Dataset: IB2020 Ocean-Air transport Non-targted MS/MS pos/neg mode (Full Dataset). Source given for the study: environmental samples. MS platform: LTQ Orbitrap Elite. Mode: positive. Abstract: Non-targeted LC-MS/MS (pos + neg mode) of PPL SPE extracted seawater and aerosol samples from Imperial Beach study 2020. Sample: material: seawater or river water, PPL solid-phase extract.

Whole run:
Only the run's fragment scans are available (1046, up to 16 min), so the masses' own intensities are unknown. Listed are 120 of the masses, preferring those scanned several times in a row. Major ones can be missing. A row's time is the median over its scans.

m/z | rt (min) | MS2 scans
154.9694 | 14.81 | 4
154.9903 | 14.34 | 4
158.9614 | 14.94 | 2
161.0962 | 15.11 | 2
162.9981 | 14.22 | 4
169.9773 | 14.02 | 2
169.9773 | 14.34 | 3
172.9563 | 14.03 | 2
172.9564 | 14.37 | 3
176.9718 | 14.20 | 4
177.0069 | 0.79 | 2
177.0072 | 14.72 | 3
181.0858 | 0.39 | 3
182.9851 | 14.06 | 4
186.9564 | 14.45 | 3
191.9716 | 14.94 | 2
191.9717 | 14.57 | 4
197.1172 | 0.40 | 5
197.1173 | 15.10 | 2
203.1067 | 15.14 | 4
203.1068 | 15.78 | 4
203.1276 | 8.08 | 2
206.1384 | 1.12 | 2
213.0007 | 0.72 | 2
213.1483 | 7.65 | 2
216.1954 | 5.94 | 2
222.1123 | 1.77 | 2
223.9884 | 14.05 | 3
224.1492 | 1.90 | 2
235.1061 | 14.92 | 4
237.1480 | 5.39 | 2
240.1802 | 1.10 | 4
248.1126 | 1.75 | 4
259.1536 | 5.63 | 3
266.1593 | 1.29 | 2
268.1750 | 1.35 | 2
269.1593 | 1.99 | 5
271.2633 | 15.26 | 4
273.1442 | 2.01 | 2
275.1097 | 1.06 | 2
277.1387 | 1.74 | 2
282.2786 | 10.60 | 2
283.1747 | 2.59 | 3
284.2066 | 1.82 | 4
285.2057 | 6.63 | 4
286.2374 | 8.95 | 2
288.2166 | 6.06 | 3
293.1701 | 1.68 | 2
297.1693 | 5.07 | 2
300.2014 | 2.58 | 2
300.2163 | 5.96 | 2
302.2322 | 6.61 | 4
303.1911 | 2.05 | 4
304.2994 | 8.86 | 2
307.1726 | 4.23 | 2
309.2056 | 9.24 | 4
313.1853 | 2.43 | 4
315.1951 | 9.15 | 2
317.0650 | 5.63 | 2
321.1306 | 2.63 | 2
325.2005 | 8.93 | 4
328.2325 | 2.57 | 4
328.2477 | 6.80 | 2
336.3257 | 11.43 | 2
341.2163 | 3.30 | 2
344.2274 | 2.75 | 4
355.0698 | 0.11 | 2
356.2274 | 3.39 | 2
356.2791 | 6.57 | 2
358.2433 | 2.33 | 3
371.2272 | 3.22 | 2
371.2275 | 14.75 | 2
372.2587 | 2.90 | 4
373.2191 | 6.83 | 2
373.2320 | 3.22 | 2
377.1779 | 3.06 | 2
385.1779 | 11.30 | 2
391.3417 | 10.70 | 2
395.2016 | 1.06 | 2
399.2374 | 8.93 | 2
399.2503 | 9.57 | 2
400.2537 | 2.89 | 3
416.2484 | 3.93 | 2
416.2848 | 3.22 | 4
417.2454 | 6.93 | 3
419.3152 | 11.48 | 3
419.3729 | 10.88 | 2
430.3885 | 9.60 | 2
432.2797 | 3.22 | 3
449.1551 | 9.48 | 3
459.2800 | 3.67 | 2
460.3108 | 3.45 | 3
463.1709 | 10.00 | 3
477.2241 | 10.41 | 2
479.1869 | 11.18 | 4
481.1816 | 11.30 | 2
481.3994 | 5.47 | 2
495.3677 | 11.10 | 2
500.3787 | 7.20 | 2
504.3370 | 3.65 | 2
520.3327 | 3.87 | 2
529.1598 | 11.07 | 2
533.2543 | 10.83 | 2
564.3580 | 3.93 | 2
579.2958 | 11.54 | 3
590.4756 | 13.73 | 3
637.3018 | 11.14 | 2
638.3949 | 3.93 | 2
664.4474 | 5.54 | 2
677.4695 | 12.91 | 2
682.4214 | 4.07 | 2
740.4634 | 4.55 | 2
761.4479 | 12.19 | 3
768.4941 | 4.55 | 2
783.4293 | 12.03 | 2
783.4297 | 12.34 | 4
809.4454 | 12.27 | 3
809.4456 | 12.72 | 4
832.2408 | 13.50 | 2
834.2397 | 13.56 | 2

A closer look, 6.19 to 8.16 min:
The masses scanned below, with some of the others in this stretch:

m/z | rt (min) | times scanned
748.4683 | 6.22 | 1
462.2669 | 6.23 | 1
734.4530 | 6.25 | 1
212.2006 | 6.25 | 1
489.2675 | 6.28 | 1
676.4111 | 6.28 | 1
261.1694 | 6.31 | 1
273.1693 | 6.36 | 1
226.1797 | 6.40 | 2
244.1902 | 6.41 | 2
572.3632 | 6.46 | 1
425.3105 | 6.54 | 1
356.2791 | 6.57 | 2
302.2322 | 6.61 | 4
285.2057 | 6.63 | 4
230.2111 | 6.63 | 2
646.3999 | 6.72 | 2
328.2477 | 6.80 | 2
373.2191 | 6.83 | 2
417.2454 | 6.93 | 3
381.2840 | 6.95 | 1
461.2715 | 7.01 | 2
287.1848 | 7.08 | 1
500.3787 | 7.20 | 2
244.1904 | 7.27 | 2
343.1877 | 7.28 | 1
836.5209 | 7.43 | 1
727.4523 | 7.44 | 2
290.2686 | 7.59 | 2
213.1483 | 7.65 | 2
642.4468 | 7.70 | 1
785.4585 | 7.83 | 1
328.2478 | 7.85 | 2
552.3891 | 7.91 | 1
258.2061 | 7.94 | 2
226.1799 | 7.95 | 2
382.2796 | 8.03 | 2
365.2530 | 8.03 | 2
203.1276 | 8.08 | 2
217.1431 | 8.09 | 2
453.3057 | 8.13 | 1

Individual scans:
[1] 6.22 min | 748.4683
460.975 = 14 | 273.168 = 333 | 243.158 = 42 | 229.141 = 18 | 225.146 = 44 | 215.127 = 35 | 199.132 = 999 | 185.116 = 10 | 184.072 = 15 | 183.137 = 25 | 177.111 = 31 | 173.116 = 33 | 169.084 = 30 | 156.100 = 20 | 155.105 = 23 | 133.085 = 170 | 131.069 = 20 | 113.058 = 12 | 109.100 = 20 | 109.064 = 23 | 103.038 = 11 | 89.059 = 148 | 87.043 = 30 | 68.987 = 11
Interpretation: Best ion formula, uncertain: C34H70NO16+. This spectrum alone may not be enough to confirm it. Confidence 0.59.
Peaks: 89.059 C4H9O2+; 133.085 C6H13O3+; 199.132 C11H19O3+; 243.158 C13H23O4+; 273.168 C14H25O5+

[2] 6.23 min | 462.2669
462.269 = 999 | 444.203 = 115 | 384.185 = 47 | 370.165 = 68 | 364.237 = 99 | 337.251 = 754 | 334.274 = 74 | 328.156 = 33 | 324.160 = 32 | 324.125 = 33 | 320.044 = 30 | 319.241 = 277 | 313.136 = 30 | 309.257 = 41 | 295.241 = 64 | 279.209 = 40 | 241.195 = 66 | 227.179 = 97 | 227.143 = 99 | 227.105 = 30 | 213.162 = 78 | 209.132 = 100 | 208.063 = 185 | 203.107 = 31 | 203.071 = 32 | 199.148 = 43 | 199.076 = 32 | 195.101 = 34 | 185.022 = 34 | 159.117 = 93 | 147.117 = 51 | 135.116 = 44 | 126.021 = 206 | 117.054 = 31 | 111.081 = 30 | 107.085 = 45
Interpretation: Fragments with one fitting formula: 135.116 C10H15+, 107.085 C8H11+.

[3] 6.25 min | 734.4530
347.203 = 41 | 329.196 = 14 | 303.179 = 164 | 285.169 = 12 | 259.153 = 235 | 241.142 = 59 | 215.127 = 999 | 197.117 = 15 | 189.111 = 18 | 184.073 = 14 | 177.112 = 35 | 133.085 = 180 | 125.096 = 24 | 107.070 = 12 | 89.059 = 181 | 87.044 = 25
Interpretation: C33H68NO16+; most likely C33H64O16 as [M+NH4]+. No structure assigned. Confidence 0.87.
Peaks: 89.059 C4H9O2+; 133.085 C6H13O3+; 215.127 C11H19O4+; 241.142 C13H21O4+; 259.153 C13H23O5+; 303.179 C15H27O6+

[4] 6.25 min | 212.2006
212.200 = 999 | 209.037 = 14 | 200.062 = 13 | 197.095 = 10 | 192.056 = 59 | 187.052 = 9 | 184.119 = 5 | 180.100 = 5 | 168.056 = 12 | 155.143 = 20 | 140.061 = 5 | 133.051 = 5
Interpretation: Best ion formula, uncertain: C13H26NO+. This spectrum alone may not be enough to confirm it.

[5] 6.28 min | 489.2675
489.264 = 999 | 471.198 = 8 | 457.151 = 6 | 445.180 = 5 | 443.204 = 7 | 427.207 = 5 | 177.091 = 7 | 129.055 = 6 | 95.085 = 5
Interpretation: Best ion formula, uncertain: C22H42NaO10+. Another ion of the same compound would help confirm this.

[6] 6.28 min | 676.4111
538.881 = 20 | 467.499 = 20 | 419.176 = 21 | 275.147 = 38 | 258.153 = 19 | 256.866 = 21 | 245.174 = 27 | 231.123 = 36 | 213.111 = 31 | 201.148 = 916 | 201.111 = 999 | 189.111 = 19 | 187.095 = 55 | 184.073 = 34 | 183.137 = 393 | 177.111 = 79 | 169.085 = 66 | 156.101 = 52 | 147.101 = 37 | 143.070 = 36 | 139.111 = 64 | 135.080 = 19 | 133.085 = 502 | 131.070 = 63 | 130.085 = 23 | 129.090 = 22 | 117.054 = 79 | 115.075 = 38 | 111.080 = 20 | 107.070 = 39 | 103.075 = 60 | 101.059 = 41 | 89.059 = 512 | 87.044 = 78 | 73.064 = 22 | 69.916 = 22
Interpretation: C30H62NO15+; most likely C30H58O15 as [M+NH4]+. No structure assigned. A better scan would help confirm this. Confidence 0.91.
Ranked candidates for C30H58O15 [M+NH4]+: COC(=O)CCCCCC(=O)OCCOCCOCCOCCOCCOCCOCCOCCOCCOCCOCCO (in silico) 11%; O=C(O)CCCCCCC(=O)OCCOCCOCCOCCOCCOCCOCCOCCOCCOCCOCCO (in silico) 3%; not listed 86%
Peaks: 87.044 C4H7O2+; 89.059 C4H9O2+; 101.059 C5H9O2+; 103.075 C5H11O2+; 117.054 C5H9O3+; 131.070 C6H11O3+; 133.085 C6H13O3+; 139.111 C9H15O+; 156.101 C8H14NO2+; 169.085 C9H13O3+; 177.111 C8H17O4+; 183.137 C11H19O2+; 187.095 C9H15O4+; 201.111 C10H17O4+; 201.148 C11H21O3+

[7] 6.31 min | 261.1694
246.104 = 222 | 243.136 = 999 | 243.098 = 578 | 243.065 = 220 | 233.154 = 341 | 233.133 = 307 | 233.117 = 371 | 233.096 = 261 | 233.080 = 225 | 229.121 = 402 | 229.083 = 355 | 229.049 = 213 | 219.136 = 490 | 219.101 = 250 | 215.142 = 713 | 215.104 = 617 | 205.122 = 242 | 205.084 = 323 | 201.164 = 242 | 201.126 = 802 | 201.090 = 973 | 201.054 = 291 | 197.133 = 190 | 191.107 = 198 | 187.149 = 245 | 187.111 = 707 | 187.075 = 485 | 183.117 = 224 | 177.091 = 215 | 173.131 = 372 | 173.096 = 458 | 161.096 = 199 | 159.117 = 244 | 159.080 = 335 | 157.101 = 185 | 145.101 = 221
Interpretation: Best ion formula, uncertain: C13H25O5+. Another ion of the same compound would help confirm this.

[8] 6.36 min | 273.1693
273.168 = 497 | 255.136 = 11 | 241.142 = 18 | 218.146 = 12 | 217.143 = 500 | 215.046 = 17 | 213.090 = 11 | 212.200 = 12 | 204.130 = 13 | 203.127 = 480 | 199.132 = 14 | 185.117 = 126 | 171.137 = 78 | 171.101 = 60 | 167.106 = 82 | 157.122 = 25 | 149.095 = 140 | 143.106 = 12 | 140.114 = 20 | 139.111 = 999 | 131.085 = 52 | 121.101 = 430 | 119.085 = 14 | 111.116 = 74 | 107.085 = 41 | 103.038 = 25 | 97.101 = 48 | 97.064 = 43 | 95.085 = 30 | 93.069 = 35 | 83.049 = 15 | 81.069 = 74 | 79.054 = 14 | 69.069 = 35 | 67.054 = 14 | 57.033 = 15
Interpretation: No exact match. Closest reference: Sebacic acid, O=C(O)CCCCCCCCC(=O)O ([M+H-H2O]+ 185.1172), shifted by +88.0524 (+C4H8O2). 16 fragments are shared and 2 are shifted. Ion formula C14H25O5+. The link is tentative.
Peaks: 67.054 C5H7+; 69.069 C5H9+; 79.054 C6H7+; 81.069 C6H9+; 83.049 C5H7O+; 93.069 C7H9+; 95.085 C7H11+; 97.064 C6H9O+; 97.101 C7H13+; 107.085 C8H11+; 111.116 C8H15+; 119.085 C9H11+; 121.101 C9H13+; 131.085 C10H11+; 139.111 C9H15O+; 149.095 C10H13O+; 157.122 C9H17O2+; 167.106 C10H15O2+; 171.101 C9H15O3+; 185.117 C10H17O3+; 273.168 precursor

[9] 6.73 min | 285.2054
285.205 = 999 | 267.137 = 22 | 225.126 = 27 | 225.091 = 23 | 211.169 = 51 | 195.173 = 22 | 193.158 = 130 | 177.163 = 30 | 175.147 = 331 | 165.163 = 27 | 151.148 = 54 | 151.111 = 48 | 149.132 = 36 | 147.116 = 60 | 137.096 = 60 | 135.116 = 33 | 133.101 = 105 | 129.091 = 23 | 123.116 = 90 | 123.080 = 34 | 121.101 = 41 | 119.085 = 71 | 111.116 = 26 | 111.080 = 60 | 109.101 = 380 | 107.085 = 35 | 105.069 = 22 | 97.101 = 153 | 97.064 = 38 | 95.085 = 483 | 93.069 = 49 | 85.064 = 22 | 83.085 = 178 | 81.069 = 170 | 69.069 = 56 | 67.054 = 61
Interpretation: The ion is C16H29O4+. Confidence 1.00.
Peaks: 67.054 C5H7+; 69.069 C5H9+; 81.069 C6H9+; 83.085 C6H11+; 85.064 C5H9O+; 93.069 C7H9+; 95.085 C7H11+; 97.064 C6H9O+; 97.101 C7H13+; 105.069 C8H9+; 107.085 C8H11+; 109.101 C8H13+; 111.080 C7H11O+; 111.116 C8H15+; 119.085 C9H11+; 121.101 C9H13+; 123.080 C8H11O+; 123.116 C9H15+; 129.091 C7H13O2+; 133.101 C10H13+; 135.116 C10H15+; 137.096 C9H13O+; 147.116 C11H15+; 149.132 C11H17+; 151.111 C10H15O+; 151.148 C11H19+; 165.163 C12H21+; 175.147 C13H19+; 177.163 C13H21+; 193.158 C13H21O+; 195.173 C13H23O+; 211.169 C13H23O2+; 285.205 precursor

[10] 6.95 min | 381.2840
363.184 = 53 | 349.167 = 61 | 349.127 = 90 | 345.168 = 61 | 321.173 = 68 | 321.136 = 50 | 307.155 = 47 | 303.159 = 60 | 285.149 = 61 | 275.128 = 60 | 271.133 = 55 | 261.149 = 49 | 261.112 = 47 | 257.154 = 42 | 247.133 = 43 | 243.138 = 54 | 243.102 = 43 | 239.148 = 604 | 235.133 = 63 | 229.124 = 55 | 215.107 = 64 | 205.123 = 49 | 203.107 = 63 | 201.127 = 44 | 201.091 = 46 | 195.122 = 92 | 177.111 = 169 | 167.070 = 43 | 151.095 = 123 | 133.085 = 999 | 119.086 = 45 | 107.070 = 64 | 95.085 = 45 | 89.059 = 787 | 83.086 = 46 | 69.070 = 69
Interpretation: C19H41O7+; most likely C19H40O7 as [M+H]+. No structure assigned. Confidence 0.97.
Peaks: 69.070 C5H9+; 83.086 C6H11+; 89.059 C4H9O2+; 95.085 C7H11+; 107.070 C4H11O3+; 119.086 C9H11+; 133.085 C6H13O3+; 151.095 C6H15O4+; 167.070 C9H11O3+; 177.111 C8H17O4+; 195.122 C8H19O5+; 201.127 C14H17O+; 239.148 C10H23O6+

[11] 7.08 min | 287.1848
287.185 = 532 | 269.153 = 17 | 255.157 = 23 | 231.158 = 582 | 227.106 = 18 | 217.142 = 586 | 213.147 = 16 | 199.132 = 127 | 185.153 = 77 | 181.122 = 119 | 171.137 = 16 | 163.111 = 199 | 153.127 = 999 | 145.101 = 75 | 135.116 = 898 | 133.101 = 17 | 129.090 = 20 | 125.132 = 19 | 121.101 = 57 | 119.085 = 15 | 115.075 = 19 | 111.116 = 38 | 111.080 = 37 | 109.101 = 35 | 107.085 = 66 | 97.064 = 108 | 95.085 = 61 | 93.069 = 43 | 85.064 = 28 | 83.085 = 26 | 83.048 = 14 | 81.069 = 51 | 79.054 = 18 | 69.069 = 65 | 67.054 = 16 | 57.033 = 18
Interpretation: The ion is C15H27O5+. Confidence 0.93.
Peaks: 69.069 C5H9+; 81.069 C6H9+; 93.069 C7H9+; 95.085 C7H11+; 97.064 C6H9O+; 107.085 C8H11+; 121.101 C9H13+; 135.116 C10H15+; 145.101 C11H13+; 153.127 C10H17O+; 181.122 C11H17O2+; 185.153 C11H21O2+; 199.132 C11H19O3+; 217.142 C11H21O4+; 231.158 C12H23O4+; 287.185 precursor

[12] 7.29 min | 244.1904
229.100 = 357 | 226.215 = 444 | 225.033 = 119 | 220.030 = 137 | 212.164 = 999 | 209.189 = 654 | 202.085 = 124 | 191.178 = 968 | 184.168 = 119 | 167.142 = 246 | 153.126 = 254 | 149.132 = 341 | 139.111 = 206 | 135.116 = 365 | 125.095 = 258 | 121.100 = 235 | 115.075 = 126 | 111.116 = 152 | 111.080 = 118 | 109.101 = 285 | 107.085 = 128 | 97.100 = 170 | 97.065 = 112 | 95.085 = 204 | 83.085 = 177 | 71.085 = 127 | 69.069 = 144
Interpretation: Best ion formula, uncertain: C13H26NO3+. Confidence 0.84.
Peaks: 69.069 C5H9+; 71.085 C5H11+; 83.085 C6H11+; 95.085 C7H11+; 97.065 C6H9O+; 97.100 C7H13+; 107.085 C8H11+; 109.101 C8H13+; 111.080 C7H11O+; 111.116 C8H15+; 115.075 C6H11O2+; 121.100 C9H13+; 125.095 C8H13O+; 135.116 C10H15+; 139.111 C9H15O+; 149.132 C11H17+; 153.126 C10H17O+; 167.142 C11H19O+; 184.168 C11H22NO+; 212.164 C12H22NO2+

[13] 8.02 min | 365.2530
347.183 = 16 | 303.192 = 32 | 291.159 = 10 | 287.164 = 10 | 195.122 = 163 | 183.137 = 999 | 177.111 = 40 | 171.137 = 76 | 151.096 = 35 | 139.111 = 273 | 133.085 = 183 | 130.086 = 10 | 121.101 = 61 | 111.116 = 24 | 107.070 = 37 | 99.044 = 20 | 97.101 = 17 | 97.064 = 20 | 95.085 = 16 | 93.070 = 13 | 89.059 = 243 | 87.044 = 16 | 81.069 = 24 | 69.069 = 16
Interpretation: C18H37O7+; most likely C18H36O7 as [M+H]+. No structure assigned. Confidence 0.96.
Peaks: 89.059 C4H9O2+; 121.101 C9H13+; 133.085 C6H13O3+; 139.111 C9H15O+; 171.137 C10H19O2+; 183.137 C11H19O2+; 195.122 C8H19O5+

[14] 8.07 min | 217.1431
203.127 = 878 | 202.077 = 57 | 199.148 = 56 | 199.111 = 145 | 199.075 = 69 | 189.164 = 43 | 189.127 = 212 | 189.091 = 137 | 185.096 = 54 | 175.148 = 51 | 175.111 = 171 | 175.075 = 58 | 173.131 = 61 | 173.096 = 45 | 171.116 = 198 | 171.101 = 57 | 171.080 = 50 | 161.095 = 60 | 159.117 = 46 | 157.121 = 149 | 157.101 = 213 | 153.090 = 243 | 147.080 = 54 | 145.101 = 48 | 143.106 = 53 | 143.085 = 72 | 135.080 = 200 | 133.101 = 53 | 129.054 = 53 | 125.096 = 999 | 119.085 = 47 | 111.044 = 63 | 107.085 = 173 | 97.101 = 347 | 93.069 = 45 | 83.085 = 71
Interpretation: The ion is C11H21O4+. Confidence 0.99.
Ranked candidates for C11H20O4 [M+H]+: Dimethyl azelate, COC(=O)CCCCCCCC(=O)OC 7%; azelaic acid monoethyl ester, CCOC(=O)CCCCCCCC(=O)O 4%; not listed 89%
Peaks: 83.085 C6H11+; 93.069 C7H9+; 97.101 C7H13+; 107.085 C8H11+; 111.044 C6H7O2+; 119.085 C9H11+; 125.096 C8H13O+; 129.054 C6H9O3+; 133.101 C10H13+; 135.080 C9H11O+; 143.106 C8H15O2+; 145.101 C11H13+; 147.080 C10H11O+; 153.090 C9H13O2+; 157.121 C9H17O2+; 171.101 C9H15O3+; 203.127 C10H19O4+

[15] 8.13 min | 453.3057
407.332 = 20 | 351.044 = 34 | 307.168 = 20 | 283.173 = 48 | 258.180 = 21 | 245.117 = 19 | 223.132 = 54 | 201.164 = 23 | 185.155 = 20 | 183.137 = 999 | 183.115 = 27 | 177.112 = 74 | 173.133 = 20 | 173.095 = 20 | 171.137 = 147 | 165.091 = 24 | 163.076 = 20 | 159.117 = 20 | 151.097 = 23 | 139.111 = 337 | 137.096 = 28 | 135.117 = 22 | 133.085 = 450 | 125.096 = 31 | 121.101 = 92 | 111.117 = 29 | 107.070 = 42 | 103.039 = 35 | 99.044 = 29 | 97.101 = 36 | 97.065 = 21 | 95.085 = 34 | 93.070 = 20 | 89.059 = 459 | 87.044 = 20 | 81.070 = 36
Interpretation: C22H45O9+; most likely C22H44O9 as [M+H]+. No structure assigned. Confidence 0.94.
Peaks: 89.059 C4H9O2+; 107.070 C4H11O3+; 121.101 C9H13+; 133.085 C6H13O3+; 139.111 C9H15O+; 171.137 C10H19O2+; 177.112 C8H17O4+; 183.137 C11H19O2+; 223.132 C13H19O3+

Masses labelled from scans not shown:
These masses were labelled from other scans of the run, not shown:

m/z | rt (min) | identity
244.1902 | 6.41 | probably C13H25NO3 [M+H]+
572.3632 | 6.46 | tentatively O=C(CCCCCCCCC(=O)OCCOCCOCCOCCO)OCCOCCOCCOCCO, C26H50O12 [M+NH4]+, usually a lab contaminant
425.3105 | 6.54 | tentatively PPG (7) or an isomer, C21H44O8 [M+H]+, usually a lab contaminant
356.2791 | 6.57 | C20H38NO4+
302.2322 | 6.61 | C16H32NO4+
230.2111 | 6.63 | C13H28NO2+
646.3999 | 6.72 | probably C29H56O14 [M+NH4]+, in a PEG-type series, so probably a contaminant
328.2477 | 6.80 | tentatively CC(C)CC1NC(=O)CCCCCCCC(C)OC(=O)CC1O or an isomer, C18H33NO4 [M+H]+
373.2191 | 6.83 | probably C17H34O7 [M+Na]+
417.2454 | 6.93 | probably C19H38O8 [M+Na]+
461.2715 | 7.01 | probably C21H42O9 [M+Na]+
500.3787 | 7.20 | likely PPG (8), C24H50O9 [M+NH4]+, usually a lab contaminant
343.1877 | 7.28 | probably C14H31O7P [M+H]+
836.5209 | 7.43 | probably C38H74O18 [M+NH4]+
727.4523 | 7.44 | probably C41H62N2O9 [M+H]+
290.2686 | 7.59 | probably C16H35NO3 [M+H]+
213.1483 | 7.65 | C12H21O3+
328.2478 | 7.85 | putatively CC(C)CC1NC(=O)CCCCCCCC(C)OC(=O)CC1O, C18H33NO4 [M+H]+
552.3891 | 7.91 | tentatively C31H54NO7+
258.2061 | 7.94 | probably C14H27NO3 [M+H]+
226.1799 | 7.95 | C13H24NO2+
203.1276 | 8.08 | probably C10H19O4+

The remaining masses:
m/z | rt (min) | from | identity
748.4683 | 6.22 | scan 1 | tentatively C34H70NO16+
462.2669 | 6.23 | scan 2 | unknown
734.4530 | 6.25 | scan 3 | probably C33H64O16 [M+NH4]+, in a PEG-type series, so probably a contaminant
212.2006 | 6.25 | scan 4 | tentatively C13H26NO+
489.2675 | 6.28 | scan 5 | tentatively C22H42NaO10+
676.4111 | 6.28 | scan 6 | probably C30H58O15 [M+NH4]+
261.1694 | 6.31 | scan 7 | tentatively C13H25O5+
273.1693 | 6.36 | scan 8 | C14H25O5+
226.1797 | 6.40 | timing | probably [M+H-H2O]+ of the molecule that gives 244.1902 (C13H25NO3)
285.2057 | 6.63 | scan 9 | C16H29O4+
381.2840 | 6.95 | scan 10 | probably C19H40O7 [M+H]+
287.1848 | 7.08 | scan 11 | C15H27O5+
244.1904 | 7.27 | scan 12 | tentatively C13H26NO3+
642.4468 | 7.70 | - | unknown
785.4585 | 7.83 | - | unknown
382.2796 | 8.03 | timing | probably [M+NH4]+ of the molecule that gives 365.2530 (C18H36O7)
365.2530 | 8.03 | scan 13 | probably C18H36O7 [M+H]+
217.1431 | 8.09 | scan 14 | C11H21O4+
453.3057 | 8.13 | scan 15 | probably C22H44O9 [M+H]+

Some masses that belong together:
- At 6.41 min, 2 masses probably come from one molecule, C13H25NO3: 244.1902 [M+H]+ and 226.1797 [M+H-H2O]+.
- At 8.03 min, 2 masses probably come from one molecule, C18H36O7: 365.2530 [M+H]+ and 382.2796 [M+NH4]+.